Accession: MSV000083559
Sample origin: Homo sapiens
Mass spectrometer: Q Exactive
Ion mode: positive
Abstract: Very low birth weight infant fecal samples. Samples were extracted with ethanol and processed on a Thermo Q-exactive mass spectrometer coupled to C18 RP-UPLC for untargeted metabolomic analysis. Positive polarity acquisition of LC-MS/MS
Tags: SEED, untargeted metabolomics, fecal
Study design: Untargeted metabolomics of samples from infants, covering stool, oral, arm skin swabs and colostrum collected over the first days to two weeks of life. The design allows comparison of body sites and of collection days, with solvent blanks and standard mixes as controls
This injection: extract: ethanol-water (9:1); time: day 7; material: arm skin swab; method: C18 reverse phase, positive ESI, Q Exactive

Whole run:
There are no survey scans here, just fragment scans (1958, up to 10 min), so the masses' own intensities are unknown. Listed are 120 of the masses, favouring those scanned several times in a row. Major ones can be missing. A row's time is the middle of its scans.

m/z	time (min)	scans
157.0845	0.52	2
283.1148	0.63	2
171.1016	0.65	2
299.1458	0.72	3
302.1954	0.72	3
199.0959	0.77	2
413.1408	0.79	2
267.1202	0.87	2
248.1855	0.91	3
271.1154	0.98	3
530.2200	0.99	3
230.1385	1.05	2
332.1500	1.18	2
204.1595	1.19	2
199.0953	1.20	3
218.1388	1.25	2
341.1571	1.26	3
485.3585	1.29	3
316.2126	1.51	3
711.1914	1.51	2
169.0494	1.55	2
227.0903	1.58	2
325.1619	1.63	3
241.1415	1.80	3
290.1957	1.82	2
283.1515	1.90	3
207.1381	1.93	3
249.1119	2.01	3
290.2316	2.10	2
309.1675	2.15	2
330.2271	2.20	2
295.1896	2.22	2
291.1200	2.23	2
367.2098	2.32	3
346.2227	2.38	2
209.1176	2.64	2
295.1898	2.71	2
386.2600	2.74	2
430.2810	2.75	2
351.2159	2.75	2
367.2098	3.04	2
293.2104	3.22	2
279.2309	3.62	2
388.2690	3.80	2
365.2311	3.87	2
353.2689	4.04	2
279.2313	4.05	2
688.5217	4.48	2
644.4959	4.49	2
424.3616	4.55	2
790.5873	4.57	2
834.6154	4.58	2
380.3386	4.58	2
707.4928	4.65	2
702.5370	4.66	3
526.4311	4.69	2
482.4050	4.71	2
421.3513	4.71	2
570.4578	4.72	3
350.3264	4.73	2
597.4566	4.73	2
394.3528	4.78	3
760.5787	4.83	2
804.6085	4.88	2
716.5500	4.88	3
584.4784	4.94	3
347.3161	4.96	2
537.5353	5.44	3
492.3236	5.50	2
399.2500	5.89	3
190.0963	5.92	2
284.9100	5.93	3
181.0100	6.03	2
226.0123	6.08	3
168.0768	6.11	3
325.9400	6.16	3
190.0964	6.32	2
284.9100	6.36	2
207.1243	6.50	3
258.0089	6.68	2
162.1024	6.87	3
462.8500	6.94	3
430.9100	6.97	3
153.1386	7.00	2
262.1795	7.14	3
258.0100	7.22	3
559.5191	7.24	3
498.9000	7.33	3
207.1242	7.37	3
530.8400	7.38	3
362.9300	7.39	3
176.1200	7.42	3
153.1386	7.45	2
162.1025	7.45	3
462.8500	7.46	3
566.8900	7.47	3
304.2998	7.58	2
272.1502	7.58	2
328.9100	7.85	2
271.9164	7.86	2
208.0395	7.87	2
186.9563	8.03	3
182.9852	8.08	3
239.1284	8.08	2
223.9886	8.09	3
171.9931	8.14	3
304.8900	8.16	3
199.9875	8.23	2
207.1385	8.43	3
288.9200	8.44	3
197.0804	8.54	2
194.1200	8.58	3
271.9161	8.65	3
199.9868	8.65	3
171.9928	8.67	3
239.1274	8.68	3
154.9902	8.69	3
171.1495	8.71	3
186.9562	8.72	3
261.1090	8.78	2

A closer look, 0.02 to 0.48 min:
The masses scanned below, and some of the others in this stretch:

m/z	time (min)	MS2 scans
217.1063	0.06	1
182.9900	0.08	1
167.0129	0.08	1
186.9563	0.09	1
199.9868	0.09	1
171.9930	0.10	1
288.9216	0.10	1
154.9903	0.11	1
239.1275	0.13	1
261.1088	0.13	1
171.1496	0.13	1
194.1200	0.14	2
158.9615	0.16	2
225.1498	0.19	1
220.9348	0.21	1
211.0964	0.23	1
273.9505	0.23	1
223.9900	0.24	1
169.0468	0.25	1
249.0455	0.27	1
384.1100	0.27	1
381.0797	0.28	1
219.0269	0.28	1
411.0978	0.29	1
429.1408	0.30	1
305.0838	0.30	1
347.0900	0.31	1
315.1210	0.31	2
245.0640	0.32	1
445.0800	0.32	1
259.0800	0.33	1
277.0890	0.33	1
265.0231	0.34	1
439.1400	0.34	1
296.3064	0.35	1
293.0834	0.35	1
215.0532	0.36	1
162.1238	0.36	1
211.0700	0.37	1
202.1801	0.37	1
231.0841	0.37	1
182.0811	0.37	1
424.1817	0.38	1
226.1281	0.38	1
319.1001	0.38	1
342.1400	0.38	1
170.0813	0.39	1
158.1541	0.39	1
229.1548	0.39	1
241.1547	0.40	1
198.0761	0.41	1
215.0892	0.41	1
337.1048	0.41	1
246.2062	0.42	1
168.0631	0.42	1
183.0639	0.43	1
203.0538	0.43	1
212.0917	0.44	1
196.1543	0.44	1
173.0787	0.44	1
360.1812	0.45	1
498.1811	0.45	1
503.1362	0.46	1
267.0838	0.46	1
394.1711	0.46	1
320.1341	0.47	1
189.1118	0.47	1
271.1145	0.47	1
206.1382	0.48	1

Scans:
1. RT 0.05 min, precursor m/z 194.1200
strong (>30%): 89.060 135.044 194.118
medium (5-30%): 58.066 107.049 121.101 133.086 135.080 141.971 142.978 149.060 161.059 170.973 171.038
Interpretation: Likely formula C11H15NO2 ([M+H]+, ion C11H16NO2+). Confidence 0.84.

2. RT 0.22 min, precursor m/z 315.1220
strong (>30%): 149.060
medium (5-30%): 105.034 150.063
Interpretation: Likely Diethylene glycol dibenzoate, O=C(OCCOCCOC(=O)c1ccccc1)c1ccccc1 (C18H18O5, [M+H]+). Confidence 0.84.
Possible structures for C18H18O5 [M+H]+ (probability):
  Diethylene glycol dibenzoate, O=C(OCCOCCOC(=O)c1ccccc1)c1ccccc1, p=0.84
  other, p=0.16

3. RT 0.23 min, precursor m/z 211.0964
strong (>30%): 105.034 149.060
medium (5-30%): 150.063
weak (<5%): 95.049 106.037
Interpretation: [M+H]+ of C11H14O4; a weak lead is 2-(2-Hydroxyethoxy)ethyl benzoate, O=C(OCCOCCO)c1ccccc1 or something close to it. Confidence 0.52.
Possible structures for C11H14O4 [M+H]+ (probability):
  2-(2-Hydroxyethoxy)ethyl benzoate, O=C(OCCOCCO)c1ccccc1, p=0.44
  other, p=0.56

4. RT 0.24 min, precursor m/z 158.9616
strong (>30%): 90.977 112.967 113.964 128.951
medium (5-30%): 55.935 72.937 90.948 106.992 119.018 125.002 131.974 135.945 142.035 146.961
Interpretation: Reads as salt cluster ion. Confidence 0.80.

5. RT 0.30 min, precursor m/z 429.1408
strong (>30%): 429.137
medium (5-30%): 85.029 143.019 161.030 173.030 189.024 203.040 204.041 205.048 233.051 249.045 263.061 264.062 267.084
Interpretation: Low-mass fragments fit 85.029 C4H5O2+.

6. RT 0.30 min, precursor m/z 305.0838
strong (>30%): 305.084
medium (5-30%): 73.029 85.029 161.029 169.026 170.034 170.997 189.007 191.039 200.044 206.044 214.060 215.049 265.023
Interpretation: Best ion formula, uncertain: C10H18NaO9+. This scan alone may not settle the call.

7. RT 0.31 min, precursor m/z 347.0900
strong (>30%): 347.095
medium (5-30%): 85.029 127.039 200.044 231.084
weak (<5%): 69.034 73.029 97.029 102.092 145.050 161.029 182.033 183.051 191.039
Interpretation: Low-mass fragments fit 127.039 C6H7O3+, 102.092 C5H12NO+, 85.029 C4H5O2+, 73.029 C3H5O2+, 69.034 C4H5O+.

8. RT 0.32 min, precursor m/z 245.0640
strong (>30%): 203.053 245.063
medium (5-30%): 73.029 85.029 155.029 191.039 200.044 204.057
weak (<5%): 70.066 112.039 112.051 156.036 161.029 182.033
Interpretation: Neutral losses: C2H2O to 203.053. Likely formula C8H14O7 ([M+Na]+, ion C8H14NaO7+). This scan alone may not settle the call. Confidence 0.76.

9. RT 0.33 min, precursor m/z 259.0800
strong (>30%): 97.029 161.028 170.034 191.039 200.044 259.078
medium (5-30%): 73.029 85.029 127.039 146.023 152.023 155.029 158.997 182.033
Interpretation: Neutral losses: C5H8O4 to 127.039. Best ion formula, uncertain: C9H16NaO7+. Another ion of the same compound would help confirm this.

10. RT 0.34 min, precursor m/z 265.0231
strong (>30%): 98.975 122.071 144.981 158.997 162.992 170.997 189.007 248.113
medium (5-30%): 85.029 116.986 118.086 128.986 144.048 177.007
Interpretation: Reads as calcium adduct ion (CaC7H13O8+). This scan alone may not settle the call. Confidence 0.95.

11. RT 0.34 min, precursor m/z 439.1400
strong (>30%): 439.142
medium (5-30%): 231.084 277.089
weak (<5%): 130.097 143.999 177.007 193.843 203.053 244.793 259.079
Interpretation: Neutral losses: C6H10O5 to 277.089. Likely formula C15H28O13 ([M+Na]+, ion C15H28NaO13+). This scan alone may not settle the call. Confidence 0.71.

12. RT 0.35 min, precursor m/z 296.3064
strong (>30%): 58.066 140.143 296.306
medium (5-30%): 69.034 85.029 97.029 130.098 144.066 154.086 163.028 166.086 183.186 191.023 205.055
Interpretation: Low-mass fragments fit 140.143 C9H18N+, 85.029 C4H5O2+, 69.034 C4H5O+, 58.066 C3H8N+.

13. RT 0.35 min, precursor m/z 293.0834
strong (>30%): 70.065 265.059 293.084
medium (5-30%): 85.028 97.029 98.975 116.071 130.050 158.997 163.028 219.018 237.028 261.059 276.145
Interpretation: Neutral losses: CH4O to 261.059. Low-mass fragments fit 97.029 C5H5O2+, 85.028 C4H5O2+, 70.065 C4H8N+.

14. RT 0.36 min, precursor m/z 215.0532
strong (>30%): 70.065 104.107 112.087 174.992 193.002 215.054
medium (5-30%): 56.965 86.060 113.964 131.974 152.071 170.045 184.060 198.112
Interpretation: Not annotated.

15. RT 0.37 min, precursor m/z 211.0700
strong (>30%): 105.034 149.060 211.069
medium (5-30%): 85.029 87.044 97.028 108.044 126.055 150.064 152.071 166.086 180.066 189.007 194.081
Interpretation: Low-mass fragments fit 87.044 C4H7O2+, 85.029 C4H5O2+. Formula candidates: C9H11N2O4+, score 0.67. The first would be C9H10N2O4 as [M+H]+.

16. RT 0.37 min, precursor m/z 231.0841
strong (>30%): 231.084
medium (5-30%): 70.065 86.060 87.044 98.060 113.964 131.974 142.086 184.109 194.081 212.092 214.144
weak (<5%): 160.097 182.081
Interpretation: Low-mass fragments fit 87.044 C4H7O2+, 86.060 C4H8NO+, 70.065 C4H8N+.

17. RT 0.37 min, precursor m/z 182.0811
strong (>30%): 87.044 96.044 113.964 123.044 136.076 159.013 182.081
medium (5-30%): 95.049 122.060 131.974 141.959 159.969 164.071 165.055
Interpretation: Neutral losses: NH3 to 165.055, H2O to 164.071, CH2O2 to 136.076, C2H4O2 to 122.060. [M+H]+ of C9H11NO3; best candidate, uncertain: Tyrosine, NC(Cc1ccc(O)cc1)C(=O)O. Confidence 0.65.
Possible structures for C9H11NO3 [M+H]+ (probability):
  Tyrosine, NC(Cc1ccc(O)cc1)C(=O)O, p=0.65
  other, p=0.35

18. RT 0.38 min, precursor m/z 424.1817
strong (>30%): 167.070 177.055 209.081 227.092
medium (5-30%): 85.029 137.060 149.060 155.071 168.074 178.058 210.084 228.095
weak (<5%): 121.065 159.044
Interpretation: Likely formula C17H26O11 ([M+NH4]+, ion C17H30NO11+). Confidence 0.99.
Possible structures for C17H26O11 [M+NH4]+ (probability):
  COc1cc(C(O)C(O)CO)cc(OC)c1OC1OC(CO)C(O)C(O)C1O, p=0.15
  COc1cc(C(O)C(CO)OC2OC(CO)C(O)C(O)C2O)cc(OC)c1O, p=0.13
  COc1cc(C(OC2OC(CO)C(O)C(O)C2O)C(O)CO)cc(OC)c1O, p=0.12
  COc1cc(C(O)C(O)COC2OC(CO)C(O)C(O)C2O)cc(OC)c1O, p=0.03
  other, p=0.57

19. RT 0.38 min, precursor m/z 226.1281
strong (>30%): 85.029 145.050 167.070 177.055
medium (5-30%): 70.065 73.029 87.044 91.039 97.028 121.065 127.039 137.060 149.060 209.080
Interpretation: Likely formula C8H16O6 ([M+NH4]+, ion C8H20NO6+). Some main peaks are unassigned, so the spectrum may be mixed.

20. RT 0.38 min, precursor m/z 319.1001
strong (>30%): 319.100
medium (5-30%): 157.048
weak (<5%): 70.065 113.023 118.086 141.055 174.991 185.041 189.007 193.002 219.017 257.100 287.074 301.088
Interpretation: Neutral losses: CH4O to 287.074, C6H10O5 to 157.048. Low-mass fragments fit 118.086 C5H12NO2+, 113.023 C5H5O3+, 70.065 C4H8N+.

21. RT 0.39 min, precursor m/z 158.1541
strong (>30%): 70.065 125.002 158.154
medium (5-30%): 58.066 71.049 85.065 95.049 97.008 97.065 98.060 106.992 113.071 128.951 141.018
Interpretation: Ion formula C9H20NO+; adduct and structure open.

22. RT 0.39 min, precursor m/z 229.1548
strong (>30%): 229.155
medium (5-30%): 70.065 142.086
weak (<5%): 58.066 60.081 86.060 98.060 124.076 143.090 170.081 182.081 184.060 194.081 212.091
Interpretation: Likely Tmap, CC(C(=O)N1CCCC1C(=O)[O-])[N+](C)(C)C (C11H21N2O3, [M]+). Confidence 0.79.
Possible structures for C11H20N2O3 [M]+ (probability):
  Tmap, CC(C(=O)N1CCCC1C(=O)[O-])[N+](C)(C)C, p=0.79
  other, p=0.21

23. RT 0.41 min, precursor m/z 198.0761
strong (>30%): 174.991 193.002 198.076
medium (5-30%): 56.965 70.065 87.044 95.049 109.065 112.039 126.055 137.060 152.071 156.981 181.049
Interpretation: Reads as calcium adduct ion (CaC3H16N3O4+). Confidence 0.56.

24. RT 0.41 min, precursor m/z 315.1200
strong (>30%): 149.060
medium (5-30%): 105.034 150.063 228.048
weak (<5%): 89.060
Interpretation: Likely Diethylene glycol dibenzoate, O=C(OCCOCCOC(=O)c1ccccc1)c1ccccc1 (C18H18O5, [M+H]+). Confidence 0.83.
Possible structures for C18H18O5 [M+H]+ (probability):
  Diethylene glycol dibenzoate, O=C(OCCOCCOC(=O)c1ccccc1)c1ccccc1, p=0.83
  other, p=0.17

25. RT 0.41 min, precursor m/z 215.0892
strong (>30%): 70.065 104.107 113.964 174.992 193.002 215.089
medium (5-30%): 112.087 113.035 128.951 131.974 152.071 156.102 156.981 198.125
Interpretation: Low-mass fragments fit 70.065 C4H8N+.

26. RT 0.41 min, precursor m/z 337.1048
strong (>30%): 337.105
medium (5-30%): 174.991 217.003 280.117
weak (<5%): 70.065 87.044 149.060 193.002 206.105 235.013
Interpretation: Low-mass fragments fit 87.044 C4H7O2+, 70.065 C4H8N+.

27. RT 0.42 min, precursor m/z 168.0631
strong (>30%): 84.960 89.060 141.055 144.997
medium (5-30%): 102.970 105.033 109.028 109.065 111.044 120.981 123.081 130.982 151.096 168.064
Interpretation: Low-mass fragments fit 89.060 C4H9O2+.

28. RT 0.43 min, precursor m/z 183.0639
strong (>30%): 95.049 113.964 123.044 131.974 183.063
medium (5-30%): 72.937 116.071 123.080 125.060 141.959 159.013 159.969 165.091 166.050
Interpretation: Neutral losses: C2H4O2 to 123.044. Best ion formula, uncertain: C9H11O4+. This scan alone may not settle the call. Some main peaks are unassigned, so the spectrum may be mixed.

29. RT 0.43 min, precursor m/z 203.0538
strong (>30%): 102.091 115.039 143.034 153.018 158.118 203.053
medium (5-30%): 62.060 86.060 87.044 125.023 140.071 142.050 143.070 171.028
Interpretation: Neutral losses: CH4O to 171.028, C2H4O2 to 143.034. Ion formula C8H11O6+; adduct and structure open. This scan alone may not settle the call. Confidence 0.90.
Possible structures for C8H10O6 [M+H]+ (probability):
  CC(=O)OC1C2OCC(O)C1OC2=O, p=0.11
  2-(3,4-dihydroxy-5-oxo-2H-furan-2-yl)ethyl acetate, CC(=O)OCCC1OC(=O)C(O)=C1O, p=0.03
  other, p=0.86

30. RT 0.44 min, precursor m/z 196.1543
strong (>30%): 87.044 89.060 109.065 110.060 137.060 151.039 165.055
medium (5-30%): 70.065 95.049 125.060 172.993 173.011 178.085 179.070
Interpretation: Ion formula C8H22NO4+; adduct and structure open. This scan alone may not settle the call. Some main peaks are unassigned, so the spectrum may be mixed.

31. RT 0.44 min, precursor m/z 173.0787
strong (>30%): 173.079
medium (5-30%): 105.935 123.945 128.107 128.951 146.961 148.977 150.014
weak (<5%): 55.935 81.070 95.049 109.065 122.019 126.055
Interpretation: Best ion formula, uncertain: C6H14NaO4+. This scan alone may not settle the call.

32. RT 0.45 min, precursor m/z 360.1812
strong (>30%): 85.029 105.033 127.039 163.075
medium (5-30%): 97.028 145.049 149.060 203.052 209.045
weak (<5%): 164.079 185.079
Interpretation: [M+NH4]+ of C20H22O5; a weak lead is Di(propylene glycol) dibenzoate, CC(COCC(C)OC(=O)c1ccccc1)OC(=O)c1ccccc1 or something close to it. This scan alone may not settle the call. Confidence 0.60.
Possible structures for C20H22O5 [M+NH4]+ (probability):
  Di(propylene glycol) dibenzoate, CC(COCC(C)OC(=O)c1ccccc1)OC(=O)c1ccccc1, p=0.29
  2-(2-benzoyloxypropoxy)propyl benzoate, CC(COC(=O)c1ccccc1)OCC(C)OC(=O)c1ccccc1, p=0.15
  2-(1-benzoyloxypropan-2-yloxy)propyl benzoate, CC(COC(=O)c1ccccc1)OC(C)COC(=O)c1ccccc1, p=0.08
  3-(3-benzoyloxypropoxy)propyl benzoate, O=C(OCCCOCCCOC(=O)c1ccccc1)c1ccccc1, p=0.04
  other, p=0.44

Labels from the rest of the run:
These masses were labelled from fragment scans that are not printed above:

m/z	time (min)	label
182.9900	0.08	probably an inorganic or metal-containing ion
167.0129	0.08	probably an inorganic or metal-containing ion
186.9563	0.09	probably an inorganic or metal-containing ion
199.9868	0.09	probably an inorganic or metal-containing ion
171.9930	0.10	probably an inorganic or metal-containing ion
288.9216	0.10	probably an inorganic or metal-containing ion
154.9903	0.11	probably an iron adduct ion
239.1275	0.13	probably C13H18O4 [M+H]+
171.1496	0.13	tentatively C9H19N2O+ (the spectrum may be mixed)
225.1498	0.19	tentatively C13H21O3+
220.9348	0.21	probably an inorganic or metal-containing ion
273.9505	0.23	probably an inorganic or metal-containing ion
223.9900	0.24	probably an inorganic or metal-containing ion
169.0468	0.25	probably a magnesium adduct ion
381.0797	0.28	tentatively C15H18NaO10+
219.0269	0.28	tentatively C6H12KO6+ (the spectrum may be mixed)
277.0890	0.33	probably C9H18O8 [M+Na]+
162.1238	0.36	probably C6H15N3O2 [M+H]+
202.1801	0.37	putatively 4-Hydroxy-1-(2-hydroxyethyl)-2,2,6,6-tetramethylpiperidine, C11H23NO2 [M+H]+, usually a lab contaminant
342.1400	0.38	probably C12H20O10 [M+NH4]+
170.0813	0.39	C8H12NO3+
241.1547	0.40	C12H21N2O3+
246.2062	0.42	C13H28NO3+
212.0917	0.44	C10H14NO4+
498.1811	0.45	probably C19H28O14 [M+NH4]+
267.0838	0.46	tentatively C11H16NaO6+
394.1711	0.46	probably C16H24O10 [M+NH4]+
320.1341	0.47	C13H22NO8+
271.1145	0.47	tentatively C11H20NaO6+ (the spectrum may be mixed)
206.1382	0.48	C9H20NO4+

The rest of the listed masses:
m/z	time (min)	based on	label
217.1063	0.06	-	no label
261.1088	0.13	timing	probably [M+Na]+ of the molecule that gives 239.1275 (C13H18O4)
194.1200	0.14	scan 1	probably C11H15NO2 [M+H]+
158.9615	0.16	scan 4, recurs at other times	probably a salt cluster ion (perhaps background, or a peak's tail)
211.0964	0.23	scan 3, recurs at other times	tentatively 2-(2-Hydroxyethoxy)ethyl benzoate or an isomer, C11H14O4 [M+H]+, usually a lab contaminant (perhaps background, or a peak's tail)
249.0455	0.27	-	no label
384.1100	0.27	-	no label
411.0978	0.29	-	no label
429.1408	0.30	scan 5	no label
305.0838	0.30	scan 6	tentatively C10H18NaO9+
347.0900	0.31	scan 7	no label
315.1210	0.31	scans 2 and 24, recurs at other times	likely Diethylene glycol dibenzoate, C18H18O5 [M+H]+, usually a lab contaminant (perhaps background, or a peak's tail)
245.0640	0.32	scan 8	probably C8H14O7 [M+Na]+
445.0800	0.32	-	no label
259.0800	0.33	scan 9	tentatively C9H16NaO7+
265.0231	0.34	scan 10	probably a calcium adduct ion
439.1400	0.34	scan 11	probably C15H28O13 [M+Na]+
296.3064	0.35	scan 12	no label
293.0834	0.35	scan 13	no label
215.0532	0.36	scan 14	no label
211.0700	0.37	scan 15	no label
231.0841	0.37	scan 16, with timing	probably [M+Na]+ of the molecule that gives 226.1281 (C8H16O6)
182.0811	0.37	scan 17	tentatively Tyrosine, C9H11NO3 [M+H]+
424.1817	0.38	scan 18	probably C17H26O11 [M+NH4]+
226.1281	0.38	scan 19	probably C8H16O6 [M+NH4]+ (the spectrum may be mixed)
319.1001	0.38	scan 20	no label
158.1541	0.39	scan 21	probably C9H20NO+
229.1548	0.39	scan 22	likely Tmap, C11H21N2O3 [M]+
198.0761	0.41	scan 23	probably a calcium adduct ion
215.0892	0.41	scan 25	no label
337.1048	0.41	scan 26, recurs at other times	no label (perhaps background, or a peak's tail)
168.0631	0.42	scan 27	no label
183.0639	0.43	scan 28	tentatively C9H11O4+ (the spectrum may be mixed)
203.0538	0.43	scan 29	probably C8H11O6+
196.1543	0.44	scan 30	probably C8H22NO4+ (the spectrum may be mixed)
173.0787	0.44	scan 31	tentatively C6H14NaO4+
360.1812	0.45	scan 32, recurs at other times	tentatively Di(propylene glycol) dibenzoate or an isomer, C20H22O5 [M+NH4]+, usually a lab contaminant (perhaps background, or a peak's tail)
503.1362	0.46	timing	probably [M+Na]+ of the molecule that gives 498.1811 (C19H28O14)
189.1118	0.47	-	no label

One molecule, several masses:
- At 0.13 min, 2 masses probably come from one molecule, C13H18O4: 239.1275 [M+H]+ and 261.1088 [M+Na]+.
- At 0.38 min, 2 masses probably come from one molecule, C8H16O6: 226.1281 [M+NH4]+ and 231.0841 [M+Na]+.
- At 0.45 min, 2 masses probably come from one molecule, C19H28O14: 498.1811 [M+NH4]+ and 503.1362 [M+Na]+.